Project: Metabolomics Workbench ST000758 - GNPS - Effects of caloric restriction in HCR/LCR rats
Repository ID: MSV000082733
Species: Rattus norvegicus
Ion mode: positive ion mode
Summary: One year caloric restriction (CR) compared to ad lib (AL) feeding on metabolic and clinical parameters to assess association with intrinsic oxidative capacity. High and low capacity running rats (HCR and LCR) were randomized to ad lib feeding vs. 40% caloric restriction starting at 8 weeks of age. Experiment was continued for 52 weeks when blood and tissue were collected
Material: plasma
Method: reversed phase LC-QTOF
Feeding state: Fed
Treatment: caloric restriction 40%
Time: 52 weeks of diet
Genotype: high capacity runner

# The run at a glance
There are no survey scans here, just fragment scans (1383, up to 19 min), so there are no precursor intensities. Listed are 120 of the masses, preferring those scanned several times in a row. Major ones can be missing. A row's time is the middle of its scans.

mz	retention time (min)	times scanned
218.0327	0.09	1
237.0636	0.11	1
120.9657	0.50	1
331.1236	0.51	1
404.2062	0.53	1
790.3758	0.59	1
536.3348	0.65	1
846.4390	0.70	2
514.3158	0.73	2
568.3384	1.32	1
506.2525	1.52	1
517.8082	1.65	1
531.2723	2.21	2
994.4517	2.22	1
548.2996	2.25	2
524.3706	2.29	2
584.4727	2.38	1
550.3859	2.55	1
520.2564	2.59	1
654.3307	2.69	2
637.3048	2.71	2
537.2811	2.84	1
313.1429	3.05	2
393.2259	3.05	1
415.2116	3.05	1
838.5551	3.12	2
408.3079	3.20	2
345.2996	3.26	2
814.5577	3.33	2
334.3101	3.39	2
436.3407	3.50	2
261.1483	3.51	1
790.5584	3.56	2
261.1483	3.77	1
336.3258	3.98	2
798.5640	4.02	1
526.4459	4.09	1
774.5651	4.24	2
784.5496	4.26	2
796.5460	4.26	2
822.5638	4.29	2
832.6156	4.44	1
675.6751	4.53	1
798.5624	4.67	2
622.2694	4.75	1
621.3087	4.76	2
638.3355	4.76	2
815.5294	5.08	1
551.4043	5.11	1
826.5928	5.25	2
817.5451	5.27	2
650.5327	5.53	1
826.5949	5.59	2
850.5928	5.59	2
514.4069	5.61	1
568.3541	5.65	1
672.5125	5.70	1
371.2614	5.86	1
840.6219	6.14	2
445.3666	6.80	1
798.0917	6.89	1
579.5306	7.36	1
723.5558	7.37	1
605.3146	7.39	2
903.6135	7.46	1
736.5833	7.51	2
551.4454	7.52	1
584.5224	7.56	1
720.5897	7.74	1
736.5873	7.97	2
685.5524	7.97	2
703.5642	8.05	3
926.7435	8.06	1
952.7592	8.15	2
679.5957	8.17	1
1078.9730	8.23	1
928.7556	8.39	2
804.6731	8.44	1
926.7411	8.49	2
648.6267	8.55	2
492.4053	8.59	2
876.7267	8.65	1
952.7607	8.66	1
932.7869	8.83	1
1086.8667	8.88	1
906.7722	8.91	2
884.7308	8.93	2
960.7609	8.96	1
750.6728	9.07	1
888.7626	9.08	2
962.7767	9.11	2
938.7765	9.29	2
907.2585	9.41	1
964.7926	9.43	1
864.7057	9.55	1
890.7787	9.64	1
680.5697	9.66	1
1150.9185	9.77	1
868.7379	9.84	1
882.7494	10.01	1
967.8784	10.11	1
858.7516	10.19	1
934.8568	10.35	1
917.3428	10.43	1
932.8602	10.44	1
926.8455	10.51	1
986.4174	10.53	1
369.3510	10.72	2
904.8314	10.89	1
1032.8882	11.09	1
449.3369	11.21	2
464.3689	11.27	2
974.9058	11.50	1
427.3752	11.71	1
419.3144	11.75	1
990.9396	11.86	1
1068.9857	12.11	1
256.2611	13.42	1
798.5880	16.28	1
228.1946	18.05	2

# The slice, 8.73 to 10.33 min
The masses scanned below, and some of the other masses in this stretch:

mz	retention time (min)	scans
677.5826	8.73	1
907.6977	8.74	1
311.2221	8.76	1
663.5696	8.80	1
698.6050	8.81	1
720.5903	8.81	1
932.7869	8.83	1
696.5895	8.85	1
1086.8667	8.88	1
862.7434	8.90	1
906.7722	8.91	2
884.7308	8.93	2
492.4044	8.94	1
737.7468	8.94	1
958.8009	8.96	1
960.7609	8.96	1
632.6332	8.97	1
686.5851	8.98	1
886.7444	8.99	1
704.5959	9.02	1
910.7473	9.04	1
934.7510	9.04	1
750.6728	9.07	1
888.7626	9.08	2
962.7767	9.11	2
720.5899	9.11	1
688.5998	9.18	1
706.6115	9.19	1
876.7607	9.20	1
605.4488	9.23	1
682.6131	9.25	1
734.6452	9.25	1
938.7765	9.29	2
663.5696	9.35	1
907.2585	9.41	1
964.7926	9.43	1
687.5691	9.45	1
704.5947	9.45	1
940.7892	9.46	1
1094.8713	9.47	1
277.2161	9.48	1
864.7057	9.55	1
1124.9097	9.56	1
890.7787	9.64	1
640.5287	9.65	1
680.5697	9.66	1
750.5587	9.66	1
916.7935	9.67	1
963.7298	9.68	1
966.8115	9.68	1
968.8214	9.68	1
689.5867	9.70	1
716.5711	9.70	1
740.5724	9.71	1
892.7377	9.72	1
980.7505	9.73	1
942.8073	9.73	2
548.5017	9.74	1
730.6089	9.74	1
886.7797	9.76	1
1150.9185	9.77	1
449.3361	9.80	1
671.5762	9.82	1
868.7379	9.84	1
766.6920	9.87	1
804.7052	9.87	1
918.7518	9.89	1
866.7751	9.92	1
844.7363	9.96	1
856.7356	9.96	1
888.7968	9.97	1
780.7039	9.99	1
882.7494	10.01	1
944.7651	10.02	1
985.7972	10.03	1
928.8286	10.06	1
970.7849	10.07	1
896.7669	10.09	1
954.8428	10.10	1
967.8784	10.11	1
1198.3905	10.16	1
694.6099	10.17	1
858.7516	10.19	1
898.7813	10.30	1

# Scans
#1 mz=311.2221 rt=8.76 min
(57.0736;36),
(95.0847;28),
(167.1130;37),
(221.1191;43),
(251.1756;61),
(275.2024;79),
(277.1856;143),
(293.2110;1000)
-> A weak lead: FA 18:3;O2, C18H30O4, [M+H]+. Confidence 0.61.
Peak assignments:
  275.2024 C18H27O2+ loss of 2 H2O
  293.2110 C18H29O3+ loss of H2O

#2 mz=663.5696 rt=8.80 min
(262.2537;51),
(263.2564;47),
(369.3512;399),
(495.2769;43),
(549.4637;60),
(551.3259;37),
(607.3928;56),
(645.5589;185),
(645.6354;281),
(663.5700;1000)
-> Ion formula probably C45H75O3+. The call may need more than this one scan. Confidence 0.59.
Peak assignments:
  369.3512 C27H45+
  645.5589 C45H73O2+ loss of H2O
  663.5700 C45H75O3+ precursor

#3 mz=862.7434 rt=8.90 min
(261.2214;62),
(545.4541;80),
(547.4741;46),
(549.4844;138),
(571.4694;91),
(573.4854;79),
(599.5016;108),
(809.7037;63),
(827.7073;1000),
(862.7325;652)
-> Ion C53H100NO7+, likely [M+NH4]+ of C53H96O7; structure open.

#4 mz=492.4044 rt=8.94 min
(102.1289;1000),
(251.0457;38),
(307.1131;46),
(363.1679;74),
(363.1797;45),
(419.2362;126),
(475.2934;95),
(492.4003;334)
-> Ion formula probably C30H54NO4+. A better scan would help confirm this. Confidence 0.72.
Peak assignments:
  102.1289 C6H16N+
  492.4003 C30H54NO4+ precursor

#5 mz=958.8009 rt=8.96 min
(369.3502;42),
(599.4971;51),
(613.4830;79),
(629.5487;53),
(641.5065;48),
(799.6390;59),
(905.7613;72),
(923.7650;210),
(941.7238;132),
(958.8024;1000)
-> Precursor loses H2O + NH3 to 923.7650. No formula scored well. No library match.

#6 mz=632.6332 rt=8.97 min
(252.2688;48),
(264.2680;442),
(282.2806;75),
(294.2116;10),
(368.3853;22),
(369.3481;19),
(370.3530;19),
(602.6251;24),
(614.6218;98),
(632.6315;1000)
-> Composition C42H82NO2+; not identified further. Confidence 1.00.
Peak assignments:
  252.2688 C17H34N+
  264.2680 C18H34N+
  282.2806 C18H36NO+
  602.6251 C41H80NO+ loss of CH2O
  614.6218 C42H80NO+ loss of H2O
  632.6315 C42H82NO2+ precursor

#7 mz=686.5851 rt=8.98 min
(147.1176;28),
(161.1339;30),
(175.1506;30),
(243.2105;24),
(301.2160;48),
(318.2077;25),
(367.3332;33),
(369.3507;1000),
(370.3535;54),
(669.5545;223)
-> Composition C47H76NO2+; not identified further. Confidence 0.98.
Peak assignments:
  301.2160 C20H29O2+
  369.3507 C27H45+

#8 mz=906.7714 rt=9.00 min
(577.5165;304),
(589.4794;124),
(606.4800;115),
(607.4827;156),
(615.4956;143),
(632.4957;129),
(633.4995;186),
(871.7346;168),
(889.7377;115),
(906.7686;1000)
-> Level 4: C55H104NO8+.
Peak assignments:
  577.5165 C37H69O4+
  607.4827 C36H65NO6+•
  633.4995 C38H67NO6+•
  871.7346 C55H99O7+ loss of H2O + NH3
  906.7686 C55H104NO8+ precursor

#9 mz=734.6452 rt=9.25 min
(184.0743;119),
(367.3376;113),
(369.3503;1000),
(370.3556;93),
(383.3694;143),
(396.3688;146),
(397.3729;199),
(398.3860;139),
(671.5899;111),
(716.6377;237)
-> Precursor loses H2O to 716.6377. No formula scored well. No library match.

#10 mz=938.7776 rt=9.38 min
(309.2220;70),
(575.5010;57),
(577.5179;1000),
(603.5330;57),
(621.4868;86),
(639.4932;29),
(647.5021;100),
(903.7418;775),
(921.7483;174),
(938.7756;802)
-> Ion formula probably C59H104NO7+.
Peak assignments:
  309.2220 C22H29O+
  575.5010 C37H67O4+
  577.5179 C37H69O4+
  603.5330 C39H71O4+
  621.4868 C41H65O4+
  903.7418 C59H99O6+ loss of H2O + NH3
  938.7756 C59H104NO7+ precursor

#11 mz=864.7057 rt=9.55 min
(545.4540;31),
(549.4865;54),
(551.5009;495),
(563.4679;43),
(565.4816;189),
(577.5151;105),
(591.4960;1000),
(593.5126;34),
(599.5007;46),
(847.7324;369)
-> Ion formula probably C55H94NO6+.
Peak assignments:
  549.4865 C35H65O4+
  551.5009 C35H67O4+
  563.4679 C35H63O5+
  565.4816 C35H65O5+
  591.4960 C37H67O5+
  599.5007 C39H67O4+

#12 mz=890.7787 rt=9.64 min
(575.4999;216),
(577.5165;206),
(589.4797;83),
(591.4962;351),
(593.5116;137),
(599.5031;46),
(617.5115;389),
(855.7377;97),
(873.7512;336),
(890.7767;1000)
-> Ion formula probably C55H104NO7+.
Peak assignments:
  577.5165 C37H69O4+
  591.4962 C37H67O5+
  593.5116 C37H69O5+
  617.5115 C39H69O5+
  873.7512 C55H101O7+ loss of NH3
  890.7767 C55H104NO7+ precursor

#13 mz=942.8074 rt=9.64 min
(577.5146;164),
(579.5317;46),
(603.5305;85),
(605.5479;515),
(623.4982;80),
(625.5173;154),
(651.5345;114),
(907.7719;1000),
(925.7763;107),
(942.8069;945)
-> Ion formula probably C59H108NO7+. Confidence 0.54.
Peak assignments:
  605.5479 C39H73O4+
  625.5173 C41H69O4+
  907.7719 C59H103O6+ loss of H2O + NH3
  942.8069 C59H108NO7+ precursor

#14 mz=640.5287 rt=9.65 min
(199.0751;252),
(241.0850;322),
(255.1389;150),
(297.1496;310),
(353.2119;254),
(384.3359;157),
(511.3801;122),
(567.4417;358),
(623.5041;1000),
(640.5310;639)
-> Ion C41H70NO4+, likely [M+NH4]+ of C41H66O4; structure open. Confidence 0.96.
Peak assignments:
  199.0751 C13H11O2+
  241.0850 C15H13O3+
  255.1389 C17H19O2+
  297.1496 C19H21O3+
  511.3801 C33H51O4+
  567.4417 C37H59O4+ loss of C4H11N
  623.5041 C41H67O4+ loss of NH3
  640.5310 C41H70NO4+ precursor

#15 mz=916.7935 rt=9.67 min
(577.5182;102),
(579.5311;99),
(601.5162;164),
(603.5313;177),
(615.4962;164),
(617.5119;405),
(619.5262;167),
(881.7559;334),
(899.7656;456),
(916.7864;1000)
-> No formula scored well. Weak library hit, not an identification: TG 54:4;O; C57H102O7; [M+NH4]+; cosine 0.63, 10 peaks.

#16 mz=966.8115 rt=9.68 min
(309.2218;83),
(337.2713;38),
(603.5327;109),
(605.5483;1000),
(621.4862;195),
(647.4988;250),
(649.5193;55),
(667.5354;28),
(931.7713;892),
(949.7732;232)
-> Composition C59H109NNaO7+; not identified further. Another ion of the same compound would help confirm this. Confidence 0.91.
Peak assignments:
  621.4862 C39H66NaO4+
  649.5193 C41H70NaO4+

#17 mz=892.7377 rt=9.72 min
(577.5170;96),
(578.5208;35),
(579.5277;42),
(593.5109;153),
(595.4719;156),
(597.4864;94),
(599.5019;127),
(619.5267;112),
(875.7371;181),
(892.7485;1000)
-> Composition C57H98NO6+; not identified further. Confidence 0.97.
Peak assignments:
  577.5170 C37H69O4+
  595.4719 C39H63O4+
  597.4864 C39H65O4+
  599.5019 C39H67O4+
  875.7371 C57H97NO5+•
  892.7485 C57H98NO6+ precursor

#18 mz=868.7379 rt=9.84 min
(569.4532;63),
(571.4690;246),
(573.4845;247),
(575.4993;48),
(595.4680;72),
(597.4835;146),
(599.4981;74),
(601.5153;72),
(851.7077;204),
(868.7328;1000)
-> Formula only (level 4): ion C55H98NO6+; adduct uncertain.

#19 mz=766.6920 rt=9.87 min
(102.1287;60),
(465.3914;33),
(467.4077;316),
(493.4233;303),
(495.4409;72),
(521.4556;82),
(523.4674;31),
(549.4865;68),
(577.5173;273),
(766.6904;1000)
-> Composition C47H92NO6+; not identified further. Confidence 1.00. Class: Glycerolipids.
Peak assignments:
  467.4077 C29H55O4+
  493.4233 C31H57O4+
  495.4409 C31H59O4+
  521.4556 C33H61O4+
  549.4865 C35H65O4+
  577.5173 C37H69O4+
  766.6904 C47H92NO6+ precursor

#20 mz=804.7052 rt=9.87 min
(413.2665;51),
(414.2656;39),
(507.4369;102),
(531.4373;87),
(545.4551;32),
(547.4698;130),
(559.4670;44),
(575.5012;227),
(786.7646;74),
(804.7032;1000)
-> triacylglycerol; TG 47:3; C50H90O6; [M+NH4]+. Sum composition; the individual chains are not resolved.
Peak assignments:
  545.4551 C35H61O4+
  547.4698 C35H63O4+
  575.5012 C37H67O4+
  804.7032 C50H94NO6+ precursor

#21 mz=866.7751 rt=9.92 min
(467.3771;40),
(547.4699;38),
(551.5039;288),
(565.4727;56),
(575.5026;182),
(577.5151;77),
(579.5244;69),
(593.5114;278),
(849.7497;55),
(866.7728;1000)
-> Precursor loses NH3 to 849.7497. No formula scored well. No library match. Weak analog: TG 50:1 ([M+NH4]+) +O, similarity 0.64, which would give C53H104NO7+.

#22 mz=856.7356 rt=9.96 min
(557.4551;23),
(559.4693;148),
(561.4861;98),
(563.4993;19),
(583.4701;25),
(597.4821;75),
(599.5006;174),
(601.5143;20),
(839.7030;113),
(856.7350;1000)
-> Ion formula probably C54H98NO6+. A better scan would help confirm this.

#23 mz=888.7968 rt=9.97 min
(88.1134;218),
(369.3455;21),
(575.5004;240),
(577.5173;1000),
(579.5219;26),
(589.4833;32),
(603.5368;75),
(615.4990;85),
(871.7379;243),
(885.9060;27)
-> Composition C56H106NO6+; not identified further. Confidence 0.91.
Peak assignments:
  577.5173 C37H69O4+
  603.5368 C39H71O4+

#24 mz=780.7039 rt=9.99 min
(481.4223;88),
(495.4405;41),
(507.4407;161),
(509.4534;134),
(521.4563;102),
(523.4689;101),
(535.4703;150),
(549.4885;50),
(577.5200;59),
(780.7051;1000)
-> Composition C48H94NO6+; not identified further. Confidence 1.00.
Peak assignments:
  495.4405 C31H59O4+
  507.4407 C32H59O4+
  521.4563 C33H61O4+
  535.4703 C34H63O4+
  549.4885 C35H65O4+
  577.5200 C37H69O4+
  780.7051 C48H94NO6+ precursor

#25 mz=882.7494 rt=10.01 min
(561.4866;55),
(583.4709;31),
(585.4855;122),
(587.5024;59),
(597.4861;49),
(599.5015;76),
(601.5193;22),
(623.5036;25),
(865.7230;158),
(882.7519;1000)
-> Composition C56H100NO6+; not identified further. Confidence 0.99.
Peak assignments:
  561.4866 C36H65O4+
  583.4709 C38H63O4+
  585.4855 C38H65O4+
  587.5024 C38H67O4+
  597.4861 C39H65O4+
  599.5015 C39H67O4+
  601.5193 C39H69O4+
  623.5036 C41H67O4+
  882.7519 C56H100NO6+ precursor

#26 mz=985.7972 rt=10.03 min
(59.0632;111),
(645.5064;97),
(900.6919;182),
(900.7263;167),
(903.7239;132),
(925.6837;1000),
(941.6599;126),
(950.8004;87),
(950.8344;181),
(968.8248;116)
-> Ion formula probably C63H105N2O6+. Another ion of the same compound would help confirm this.

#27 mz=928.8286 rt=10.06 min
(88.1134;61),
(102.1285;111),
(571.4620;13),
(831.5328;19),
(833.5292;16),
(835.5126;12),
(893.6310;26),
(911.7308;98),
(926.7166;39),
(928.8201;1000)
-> Small ions: 102.1285 C6H16N+, 88.1134 C5H14N+. No formula scored well. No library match.

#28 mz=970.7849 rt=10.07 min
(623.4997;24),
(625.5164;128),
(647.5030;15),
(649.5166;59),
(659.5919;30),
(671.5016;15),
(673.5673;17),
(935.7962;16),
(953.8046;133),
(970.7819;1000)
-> Lipid: TG 60:11 (C63H100O6, [M+NH4]+).
Peak assignments:
  625.5164 C41H69O4+
  647.5030 C43H67O4+
  649.5166 C43H69O4+
  671.5016 C45H67O4+
  673.5673 C42H75NO5+•
  970.7819 C63H104NO6+ precursor

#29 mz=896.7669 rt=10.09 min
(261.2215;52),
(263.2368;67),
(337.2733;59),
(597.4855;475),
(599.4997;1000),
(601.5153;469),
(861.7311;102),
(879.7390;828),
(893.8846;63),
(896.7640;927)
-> Formula only (level 4): ion C57H102NO6+; adduct uncertain.
Peak assignments:
  261.2215 C18H29O+
  263.2368 C18H31O+
  337.2733 C21H37O3+
  597.4855 C39H65O4+
  861.7311 C57H97O5+ loss of H2O + NH3
  896.7640 C57H102NO6+ precursor

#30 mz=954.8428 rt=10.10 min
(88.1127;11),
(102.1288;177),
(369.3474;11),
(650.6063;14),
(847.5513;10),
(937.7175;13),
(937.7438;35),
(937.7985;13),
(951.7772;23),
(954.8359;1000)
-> Small ions: 102.1288 C6H16N+, 88.1127 C5H14N+. No formula scored well. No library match.

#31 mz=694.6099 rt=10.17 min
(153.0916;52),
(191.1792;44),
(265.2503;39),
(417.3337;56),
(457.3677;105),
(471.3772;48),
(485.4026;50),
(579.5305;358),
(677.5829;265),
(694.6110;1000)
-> Ranked ion formulas (unconfirmed): C41H80N3O5+ 0.11. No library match.

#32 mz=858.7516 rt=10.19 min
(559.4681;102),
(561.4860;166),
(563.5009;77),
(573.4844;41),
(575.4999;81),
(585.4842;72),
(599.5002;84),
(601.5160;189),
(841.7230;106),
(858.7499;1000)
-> Ion formula probably C54H100NO6+. The call may need more than this one scan.

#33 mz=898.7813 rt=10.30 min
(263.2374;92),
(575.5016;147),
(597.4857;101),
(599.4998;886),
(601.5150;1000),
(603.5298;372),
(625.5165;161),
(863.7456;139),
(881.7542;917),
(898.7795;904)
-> Precursor ion composition C57H104NO6+; no structure assigned.
Peak assignments:
  263.2374 C18H31O+
  575.5016 C37H67O4+
  597.4857 C39H65O4+
  625.5165 C41H69O4+
  863.7456 C57H99O5+ loss of H2O + NH3
  898.7795 C57H104NO6+ precursor

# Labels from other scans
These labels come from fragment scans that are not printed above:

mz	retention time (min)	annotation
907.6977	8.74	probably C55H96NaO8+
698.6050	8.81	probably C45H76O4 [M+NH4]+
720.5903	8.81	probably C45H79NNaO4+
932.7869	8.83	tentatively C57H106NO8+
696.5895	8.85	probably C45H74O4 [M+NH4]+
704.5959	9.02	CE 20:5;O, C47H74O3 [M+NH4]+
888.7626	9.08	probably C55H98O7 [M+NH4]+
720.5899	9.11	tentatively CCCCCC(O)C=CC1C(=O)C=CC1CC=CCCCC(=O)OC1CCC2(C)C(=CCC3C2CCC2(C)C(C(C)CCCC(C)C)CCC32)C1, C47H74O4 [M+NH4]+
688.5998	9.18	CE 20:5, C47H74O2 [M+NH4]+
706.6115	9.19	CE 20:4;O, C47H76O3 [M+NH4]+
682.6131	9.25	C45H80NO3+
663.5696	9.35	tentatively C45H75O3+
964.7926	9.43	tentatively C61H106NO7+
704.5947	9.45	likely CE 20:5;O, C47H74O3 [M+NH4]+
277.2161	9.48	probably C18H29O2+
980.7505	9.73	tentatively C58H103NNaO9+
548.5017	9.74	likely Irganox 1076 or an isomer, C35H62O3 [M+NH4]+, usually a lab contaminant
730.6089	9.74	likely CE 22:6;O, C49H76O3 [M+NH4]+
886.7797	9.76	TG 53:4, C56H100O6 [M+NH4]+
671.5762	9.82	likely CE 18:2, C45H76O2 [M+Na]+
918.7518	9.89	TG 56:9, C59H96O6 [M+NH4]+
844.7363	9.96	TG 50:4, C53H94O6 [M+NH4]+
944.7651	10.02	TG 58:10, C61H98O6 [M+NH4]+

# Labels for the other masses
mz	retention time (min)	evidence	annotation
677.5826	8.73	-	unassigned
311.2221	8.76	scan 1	tentatively FA 18:3;O2, C18H30O4 [M+H]+
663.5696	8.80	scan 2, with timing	probably [M+H-H2O]+ of the molecule that gives 698.6050 (C45H76O4)
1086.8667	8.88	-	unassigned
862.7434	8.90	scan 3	probably C53H96O7 [M+NH4]+
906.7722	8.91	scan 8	C55H104NO8+
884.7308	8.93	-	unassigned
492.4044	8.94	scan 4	tentatively C30H54NO4+
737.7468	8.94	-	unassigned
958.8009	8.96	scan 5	unassigned
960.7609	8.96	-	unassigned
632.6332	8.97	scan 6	C42H82NO2+
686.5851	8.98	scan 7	C47H76NO2+
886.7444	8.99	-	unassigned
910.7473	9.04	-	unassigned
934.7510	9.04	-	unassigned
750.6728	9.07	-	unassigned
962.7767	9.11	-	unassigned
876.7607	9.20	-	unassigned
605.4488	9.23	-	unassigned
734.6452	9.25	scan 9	unassigned
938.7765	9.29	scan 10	tentatively C59H104NO7+
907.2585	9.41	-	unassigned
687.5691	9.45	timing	probably [M+H]+ of the molecule that gives 704.5947 (likely CE 20:5;O)
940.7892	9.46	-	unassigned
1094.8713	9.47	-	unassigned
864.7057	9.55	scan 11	tentatively C55H94NO6+
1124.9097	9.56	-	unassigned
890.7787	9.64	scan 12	tentatively C55H104NO7+
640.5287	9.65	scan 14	probably C41H66O4 [M+NH4]+
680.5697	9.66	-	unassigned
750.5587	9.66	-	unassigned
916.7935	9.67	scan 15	unassigned
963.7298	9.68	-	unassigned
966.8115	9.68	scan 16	probably C59H109NNaO7+
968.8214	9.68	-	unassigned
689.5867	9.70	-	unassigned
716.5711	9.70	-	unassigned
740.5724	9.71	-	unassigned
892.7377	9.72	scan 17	C57H98NO6+
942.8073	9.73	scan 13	tentatively C59H108NO7+
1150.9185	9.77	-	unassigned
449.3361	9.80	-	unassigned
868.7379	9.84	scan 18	C55H98NO6+
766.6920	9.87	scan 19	C47H92NO6+
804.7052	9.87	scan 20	TG 47:3, C50H90O6 [M+NH4]+
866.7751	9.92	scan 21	unassigned
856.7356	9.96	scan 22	tentatively C54H98NO6+
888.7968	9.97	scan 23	C56H106NO6+
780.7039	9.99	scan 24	C48H94NO6+
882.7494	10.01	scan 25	C56H100NO6+
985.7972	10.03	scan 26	tentatively C63H105N2O6+
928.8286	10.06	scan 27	unassigned
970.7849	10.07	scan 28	TG 60:11, C63H100O6 [M+NH4]+
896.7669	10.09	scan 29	C57H102NO6+
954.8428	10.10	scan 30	unassigned
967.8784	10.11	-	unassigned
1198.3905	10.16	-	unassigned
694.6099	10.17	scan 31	unassigned
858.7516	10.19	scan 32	tentatively C54H100NO6+
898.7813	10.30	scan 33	C57H104NO6+

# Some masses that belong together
- At 8.81 min, 2 masses probably come from one molecule, C45H76O4: 698.6050 [M+NH4]+ and 663.5696 [M+H-H2O]+.
- At 9.45 min, 2 masses probably come from one molecule, likely CE 20:5;O (C47H74O3): 704.5947 [M+NH4]+ and 687.5691 [M+H]+.